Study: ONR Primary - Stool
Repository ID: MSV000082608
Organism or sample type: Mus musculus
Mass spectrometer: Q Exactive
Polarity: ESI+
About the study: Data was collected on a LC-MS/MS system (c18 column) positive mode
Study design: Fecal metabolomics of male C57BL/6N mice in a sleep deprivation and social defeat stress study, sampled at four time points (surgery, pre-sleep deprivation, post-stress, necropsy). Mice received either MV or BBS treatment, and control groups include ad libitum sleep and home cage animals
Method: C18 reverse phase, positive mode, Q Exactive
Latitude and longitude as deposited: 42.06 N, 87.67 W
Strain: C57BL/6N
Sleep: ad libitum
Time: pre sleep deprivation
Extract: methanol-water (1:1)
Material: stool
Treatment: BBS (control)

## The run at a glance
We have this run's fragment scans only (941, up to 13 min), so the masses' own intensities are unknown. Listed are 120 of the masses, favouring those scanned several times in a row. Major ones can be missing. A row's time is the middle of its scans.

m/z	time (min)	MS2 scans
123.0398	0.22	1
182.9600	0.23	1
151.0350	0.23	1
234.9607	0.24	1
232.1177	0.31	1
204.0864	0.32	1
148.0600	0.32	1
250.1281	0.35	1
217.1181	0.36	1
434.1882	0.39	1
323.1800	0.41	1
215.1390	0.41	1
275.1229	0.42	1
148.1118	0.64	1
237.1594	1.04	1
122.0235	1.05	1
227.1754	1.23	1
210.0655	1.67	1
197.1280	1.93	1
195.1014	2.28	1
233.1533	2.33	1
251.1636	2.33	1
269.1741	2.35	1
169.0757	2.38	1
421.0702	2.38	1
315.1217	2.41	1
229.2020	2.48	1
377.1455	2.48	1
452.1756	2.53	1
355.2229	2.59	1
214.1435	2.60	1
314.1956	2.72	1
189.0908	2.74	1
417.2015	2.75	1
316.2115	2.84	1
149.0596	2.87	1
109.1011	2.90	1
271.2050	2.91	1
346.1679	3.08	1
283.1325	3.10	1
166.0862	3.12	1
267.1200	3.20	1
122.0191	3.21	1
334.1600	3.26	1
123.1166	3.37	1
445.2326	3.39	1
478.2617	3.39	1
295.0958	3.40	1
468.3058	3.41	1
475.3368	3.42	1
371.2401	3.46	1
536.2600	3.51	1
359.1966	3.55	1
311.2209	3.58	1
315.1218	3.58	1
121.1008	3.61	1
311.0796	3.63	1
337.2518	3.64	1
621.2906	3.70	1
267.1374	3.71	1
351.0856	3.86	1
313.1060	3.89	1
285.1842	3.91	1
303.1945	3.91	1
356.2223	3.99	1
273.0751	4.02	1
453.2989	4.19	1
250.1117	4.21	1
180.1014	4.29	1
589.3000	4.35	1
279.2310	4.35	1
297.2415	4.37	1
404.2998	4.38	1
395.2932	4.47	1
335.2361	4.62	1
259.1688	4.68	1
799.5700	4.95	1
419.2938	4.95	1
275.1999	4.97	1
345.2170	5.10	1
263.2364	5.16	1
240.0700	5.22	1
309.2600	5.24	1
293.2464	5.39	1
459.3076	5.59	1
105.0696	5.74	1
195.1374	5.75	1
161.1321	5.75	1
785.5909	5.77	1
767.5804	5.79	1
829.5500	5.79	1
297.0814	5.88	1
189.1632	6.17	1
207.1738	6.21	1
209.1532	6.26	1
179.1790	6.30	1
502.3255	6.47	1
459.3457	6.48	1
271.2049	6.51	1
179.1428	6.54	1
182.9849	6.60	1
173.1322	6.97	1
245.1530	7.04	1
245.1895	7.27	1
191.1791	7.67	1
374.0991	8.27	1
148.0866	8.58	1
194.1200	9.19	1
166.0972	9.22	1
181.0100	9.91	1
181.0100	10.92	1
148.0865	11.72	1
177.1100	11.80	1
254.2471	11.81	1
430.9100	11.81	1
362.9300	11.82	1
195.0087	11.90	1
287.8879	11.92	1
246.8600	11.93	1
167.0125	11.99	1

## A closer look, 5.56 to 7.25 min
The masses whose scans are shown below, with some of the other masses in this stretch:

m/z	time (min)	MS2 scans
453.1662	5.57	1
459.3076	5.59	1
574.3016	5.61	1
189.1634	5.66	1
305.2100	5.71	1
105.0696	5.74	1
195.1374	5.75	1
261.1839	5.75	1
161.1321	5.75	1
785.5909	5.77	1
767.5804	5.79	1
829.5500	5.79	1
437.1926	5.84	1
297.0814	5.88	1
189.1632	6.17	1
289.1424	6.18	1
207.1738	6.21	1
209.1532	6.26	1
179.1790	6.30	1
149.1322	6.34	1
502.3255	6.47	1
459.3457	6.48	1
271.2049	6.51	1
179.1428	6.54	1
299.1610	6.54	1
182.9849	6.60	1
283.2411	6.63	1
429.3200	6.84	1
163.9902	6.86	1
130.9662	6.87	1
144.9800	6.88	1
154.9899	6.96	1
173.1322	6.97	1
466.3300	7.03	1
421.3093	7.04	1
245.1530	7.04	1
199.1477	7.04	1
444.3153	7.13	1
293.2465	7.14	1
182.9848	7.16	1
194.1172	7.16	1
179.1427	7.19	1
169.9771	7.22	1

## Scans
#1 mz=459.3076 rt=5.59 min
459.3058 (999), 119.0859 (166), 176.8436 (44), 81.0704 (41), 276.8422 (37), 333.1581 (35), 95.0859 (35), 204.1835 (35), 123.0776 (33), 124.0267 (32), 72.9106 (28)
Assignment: Small ions: 119.0859 C9H11+, 95.0859 C7H11+, 81.0704 C6H9+. No confident formula. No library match.

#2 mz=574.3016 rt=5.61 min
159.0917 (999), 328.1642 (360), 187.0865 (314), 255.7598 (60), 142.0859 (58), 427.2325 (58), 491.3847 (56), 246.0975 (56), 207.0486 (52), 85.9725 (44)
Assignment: Ion formula probably C32H40N5O5+.
Peak formulas, by exact mass:
- m/z 142.0859 C7H12NO2+
- m/z 159.0917 C10H11N2+
- m/z 187.0865 C11H11N2O+
- m/z 246.0975 C11H12N5O2+
- m/z 328.1642 C18H22N3O3+
- m/z 427.2325 C23H31N4O4+

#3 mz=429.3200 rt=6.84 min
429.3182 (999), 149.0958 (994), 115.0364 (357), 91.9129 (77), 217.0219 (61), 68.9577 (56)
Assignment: Ion formula probably C22H46NaO6+. A better scan would help confirm this.
Peak formulas, by exact mass:
- m/z 115.0364 C3H8NaO3+
- m/z 149.0958 C10H13O+
- m/z 429.3182 C22H46NaO6+ (precursor)

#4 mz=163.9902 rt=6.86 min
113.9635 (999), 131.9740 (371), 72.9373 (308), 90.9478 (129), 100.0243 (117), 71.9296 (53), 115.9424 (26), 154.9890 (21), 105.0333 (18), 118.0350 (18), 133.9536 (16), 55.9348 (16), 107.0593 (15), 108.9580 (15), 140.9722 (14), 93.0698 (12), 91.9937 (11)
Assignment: Reads as inorganic or metal-containing ion.

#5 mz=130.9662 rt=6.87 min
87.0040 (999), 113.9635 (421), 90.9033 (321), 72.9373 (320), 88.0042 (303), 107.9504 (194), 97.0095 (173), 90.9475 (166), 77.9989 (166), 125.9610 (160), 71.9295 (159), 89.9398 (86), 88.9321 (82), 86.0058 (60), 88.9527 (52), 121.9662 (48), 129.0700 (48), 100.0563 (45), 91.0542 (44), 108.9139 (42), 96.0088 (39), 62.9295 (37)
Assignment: Reads as inorganic or metal-containing ion.

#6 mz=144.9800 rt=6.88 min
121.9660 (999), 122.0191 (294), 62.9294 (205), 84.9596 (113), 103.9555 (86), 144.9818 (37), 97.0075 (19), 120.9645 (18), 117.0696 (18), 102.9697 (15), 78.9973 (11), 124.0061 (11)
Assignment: Reads as inorganic or metal-containing ion.

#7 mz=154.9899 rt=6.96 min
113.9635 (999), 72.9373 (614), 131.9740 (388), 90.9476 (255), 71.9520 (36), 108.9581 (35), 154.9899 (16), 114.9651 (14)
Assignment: Reads as inorganic or metal-containing ion.

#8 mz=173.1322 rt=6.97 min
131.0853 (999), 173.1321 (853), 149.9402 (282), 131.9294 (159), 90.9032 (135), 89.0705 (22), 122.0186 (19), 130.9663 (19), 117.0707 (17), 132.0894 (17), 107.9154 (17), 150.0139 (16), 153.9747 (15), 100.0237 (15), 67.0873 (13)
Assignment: Ion formula probably C13H17+. A better scan would help confirm this.
Peak formulas, by exact mass:
- m/z 131.0853 C10H11+ (loss of C3H6)
- m/z 173.1321 C13H17+ (precursor)

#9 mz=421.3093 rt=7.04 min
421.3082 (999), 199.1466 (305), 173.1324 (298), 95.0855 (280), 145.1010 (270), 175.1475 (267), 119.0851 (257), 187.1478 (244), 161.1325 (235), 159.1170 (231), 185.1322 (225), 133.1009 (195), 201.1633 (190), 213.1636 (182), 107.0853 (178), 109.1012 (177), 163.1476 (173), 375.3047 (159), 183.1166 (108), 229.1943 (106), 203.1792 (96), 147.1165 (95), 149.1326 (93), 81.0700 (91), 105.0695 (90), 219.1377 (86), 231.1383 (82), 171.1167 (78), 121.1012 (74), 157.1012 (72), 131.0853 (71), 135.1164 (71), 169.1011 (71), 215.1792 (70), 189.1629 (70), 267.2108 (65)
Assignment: Composition C29H41O2+; not identified further.
Peak formulas, by exact mass:
- m/z 81.0700 C6H9+
- m/z 95.0855 C7H11+
- m/z 105.0695 C8H9+
- m/z 107.0853 C8H11+
- m/z 109.1012 C8H13+
- m/z 119.0851 C9H11+
- m/z 121.1012 C9H13+
- m/z 131.0853 C10H11+
- m/z 133.1009 C10H13+
- m/z 135.1164 C10H15+
- m/z 145.1010 C11H13+
- m/z 147.1165 C11H15+
- m/z 149.1326 C11H17+
- m/z 157.1012 C12H13+
- m/z 159.1170 C12H15+
- m/z 161.1325 C12H17+
- m/z 163.1476 C12H19+
- m/z 169.1011 C13H13+
- m/z 171.1167 C13H15+
- m/z 173.1324 C13H17+
- m/z 175.1475 C13H19+
- m/z 183.1166 C14H15+
- m/z 185.1322 C14H17+
- m/z 187.1478 C14H19+
- m/z 189.1629 C14H21+
- m/z 201.1633 C15H21+
- m/z 203.1792 C15H23+
- m/z 213.1636 C16H21+
- m/z 215.1792 C16H23+
- m/z 219.1377 C14H19O2+
- m/z 229.1943 C17H25+
- m/z 231.1383 C15H19O2+
- m/z 267.2108 C20H27+
- m/z 375.3047 C28H39+ (loss of CH2O2)
- m/z 421.3082 C29H41O2+ (precursor)

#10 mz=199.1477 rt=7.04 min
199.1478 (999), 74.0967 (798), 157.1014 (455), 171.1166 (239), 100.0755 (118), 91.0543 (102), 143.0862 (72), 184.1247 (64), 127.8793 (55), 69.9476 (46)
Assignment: Composition C15H19+; not identified further.

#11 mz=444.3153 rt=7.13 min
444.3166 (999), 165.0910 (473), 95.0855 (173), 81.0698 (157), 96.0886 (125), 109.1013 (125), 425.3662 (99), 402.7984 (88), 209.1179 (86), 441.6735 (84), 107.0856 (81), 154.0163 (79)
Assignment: Small ions: 109.1013 C8H13+, 107.0856 C8H11+, 95.0855 C7H11+, 81.0698 C6H9+. No confident formula. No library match.

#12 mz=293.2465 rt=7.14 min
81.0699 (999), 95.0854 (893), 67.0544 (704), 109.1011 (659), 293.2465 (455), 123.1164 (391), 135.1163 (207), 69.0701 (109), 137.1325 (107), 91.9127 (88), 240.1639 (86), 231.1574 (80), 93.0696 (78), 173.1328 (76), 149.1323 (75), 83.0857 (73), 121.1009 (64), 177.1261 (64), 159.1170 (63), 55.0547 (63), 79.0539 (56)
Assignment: Likely the lipid FA 18:3 methyl ester (C19H32O2, [M+H]+).
Peak formulas, by exact mass:
- m/z 55.0547 C4H7+
- m/z 67.0544 C5H7+
- m/z 69.0701 C5H9+
- m/z 79.0539 C6H7+
- m/z 81.0699 C6H9+
- m/z 83.0857 C6H11+
- m/z 93.0696 C7H9+
- m/z 95.0854 C7H11+
- m/z 109.1011 C8H13+
- m/z 121.1009 C9H13+
- m/z 123.1164 C9H15+
- m/z 135.1163 C10H15+
- m/z 137.1325 C10H17+
- m/z 149.1323 C11H17+
- m/z 159.1170 C12H15+
- m/z 293.2465 C19H33O2+ (precursor)

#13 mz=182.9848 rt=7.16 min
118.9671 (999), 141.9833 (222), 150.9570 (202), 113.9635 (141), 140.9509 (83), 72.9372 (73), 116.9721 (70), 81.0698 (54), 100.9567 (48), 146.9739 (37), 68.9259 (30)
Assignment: Reads as inorganic or metal-containing ion.

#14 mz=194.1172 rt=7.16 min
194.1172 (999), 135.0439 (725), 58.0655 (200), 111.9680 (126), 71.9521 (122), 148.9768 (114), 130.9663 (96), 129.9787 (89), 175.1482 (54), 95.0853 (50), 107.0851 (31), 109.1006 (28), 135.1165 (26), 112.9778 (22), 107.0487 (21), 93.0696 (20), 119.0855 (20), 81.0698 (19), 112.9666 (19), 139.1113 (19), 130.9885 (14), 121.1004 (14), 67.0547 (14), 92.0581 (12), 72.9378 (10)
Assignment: Tentatively (4-carboxyphenyl)methyl-trimethylazanium, C[N+](C)(C)Cc1ccc(C(=O)O)cc1 (C11H16NO2, [M]+).
Structure candidates for C11H16NO2 [M]+, most likely first:
- (4-carboxyphenyl)methyl-trimethylazanium, C[N+](C)(C)Cc1ccc(C(=O)O)cc1 0.51
- none of these 0.49
Peak formulas, by exact mass:
- m/z 58.0655 C3H8N+
- m/z 95.0853 C7H11+ (loss of C4H5NO2)
- m/z 107.0851 C8H11+ (loss of C3H5NO2)
- m/z 135.0439 C8H7O2+ (loss of C3H9N)
- m/z 194.1172 C11H16NO2+ (precursor)

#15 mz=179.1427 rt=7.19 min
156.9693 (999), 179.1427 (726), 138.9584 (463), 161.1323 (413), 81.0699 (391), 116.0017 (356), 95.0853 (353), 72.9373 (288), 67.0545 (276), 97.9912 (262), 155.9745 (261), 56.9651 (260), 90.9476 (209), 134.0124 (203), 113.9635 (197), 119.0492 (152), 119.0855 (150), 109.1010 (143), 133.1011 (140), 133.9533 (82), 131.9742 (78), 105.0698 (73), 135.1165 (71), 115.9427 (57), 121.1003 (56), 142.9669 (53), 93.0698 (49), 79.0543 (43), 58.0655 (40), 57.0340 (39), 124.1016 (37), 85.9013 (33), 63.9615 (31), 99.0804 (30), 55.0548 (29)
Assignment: Likely formula C12H18O ([M+H]+, ion C12H19O+). Some main peaks are unassigned, so the spectrum may be mixed.

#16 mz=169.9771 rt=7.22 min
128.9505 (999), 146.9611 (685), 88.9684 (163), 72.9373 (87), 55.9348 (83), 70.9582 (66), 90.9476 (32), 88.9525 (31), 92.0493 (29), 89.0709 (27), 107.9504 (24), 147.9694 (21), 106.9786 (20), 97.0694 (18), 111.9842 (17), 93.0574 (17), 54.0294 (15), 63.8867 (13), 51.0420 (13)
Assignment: Reads as inorganic or metal-containing ion.

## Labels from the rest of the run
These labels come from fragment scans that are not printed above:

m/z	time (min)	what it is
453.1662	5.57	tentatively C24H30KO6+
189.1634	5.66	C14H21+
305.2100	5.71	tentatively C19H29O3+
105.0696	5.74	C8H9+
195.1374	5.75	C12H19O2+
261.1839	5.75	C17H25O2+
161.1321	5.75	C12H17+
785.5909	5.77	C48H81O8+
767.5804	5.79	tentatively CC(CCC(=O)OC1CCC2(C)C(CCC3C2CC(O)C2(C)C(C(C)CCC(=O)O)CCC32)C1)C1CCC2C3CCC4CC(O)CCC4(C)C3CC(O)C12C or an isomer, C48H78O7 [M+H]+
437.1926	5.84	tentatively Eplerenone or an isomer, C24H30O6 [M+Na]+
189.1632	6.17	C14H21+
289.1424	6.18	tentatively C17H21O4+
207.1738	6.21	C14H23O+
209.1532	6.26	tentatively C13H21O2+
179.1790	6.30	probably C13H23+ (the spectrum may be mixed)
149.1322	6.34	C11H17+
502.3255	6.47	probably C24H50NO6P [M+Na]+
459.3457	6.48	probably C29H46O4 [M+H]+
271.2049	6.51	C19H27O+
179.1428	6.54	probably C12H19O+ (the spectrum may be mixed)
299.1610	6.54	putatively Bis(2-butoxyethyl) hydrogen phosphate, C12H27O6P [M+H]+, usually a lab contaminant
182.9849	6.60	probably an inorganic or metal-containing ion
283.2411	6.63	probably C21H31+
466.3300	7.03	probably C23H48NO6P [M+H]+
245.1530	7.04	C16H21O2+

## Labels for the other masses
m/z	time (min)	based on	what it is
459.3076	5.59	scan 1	not assigned
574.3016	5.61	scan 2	tentatively C32H40N5O5+
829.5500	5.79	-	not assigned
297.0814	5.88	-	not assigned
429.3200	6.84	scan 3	tentatively C22H46NaO6+
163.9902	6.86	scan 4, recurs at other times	probably an inorganic or metal-containing ion (perhaps background, or a peak's tail)
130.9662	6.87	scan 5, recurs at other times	probably an inorganic or metal-containing ion (perhaps background, or a peak's tail)
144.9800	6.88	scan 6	probably an inorganic or metal-containing ion
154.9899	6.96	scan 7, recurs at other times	probably an inorganic or metal-containing ion (perhaps background, or a peak's tail)
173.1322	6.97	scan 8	tentatively C13H17+
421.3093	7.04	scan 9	C29H41O2+
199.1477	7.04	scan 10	probably C15H19+
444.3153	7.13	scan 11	not assigned
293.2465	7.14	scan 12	likely FA 18:3 methyl ester, C19H32O2 [M+H]+
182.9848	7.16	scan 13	probably an inorganic or metal-containing ion
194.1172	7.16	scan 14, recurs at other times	tentatively (4-carboxyphenyl)methyl-trimethylazanium, C11H16NO2 [M]+, usually a lab contaminant (perhaps background, or a peak's tail)
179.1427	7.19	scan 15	probably C12H18O [M+H]+ (the spectrum may be mixed)
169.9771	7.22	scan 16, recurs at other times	probably an inorganic or metal-containing ion (perhaps background, or a peak's tail)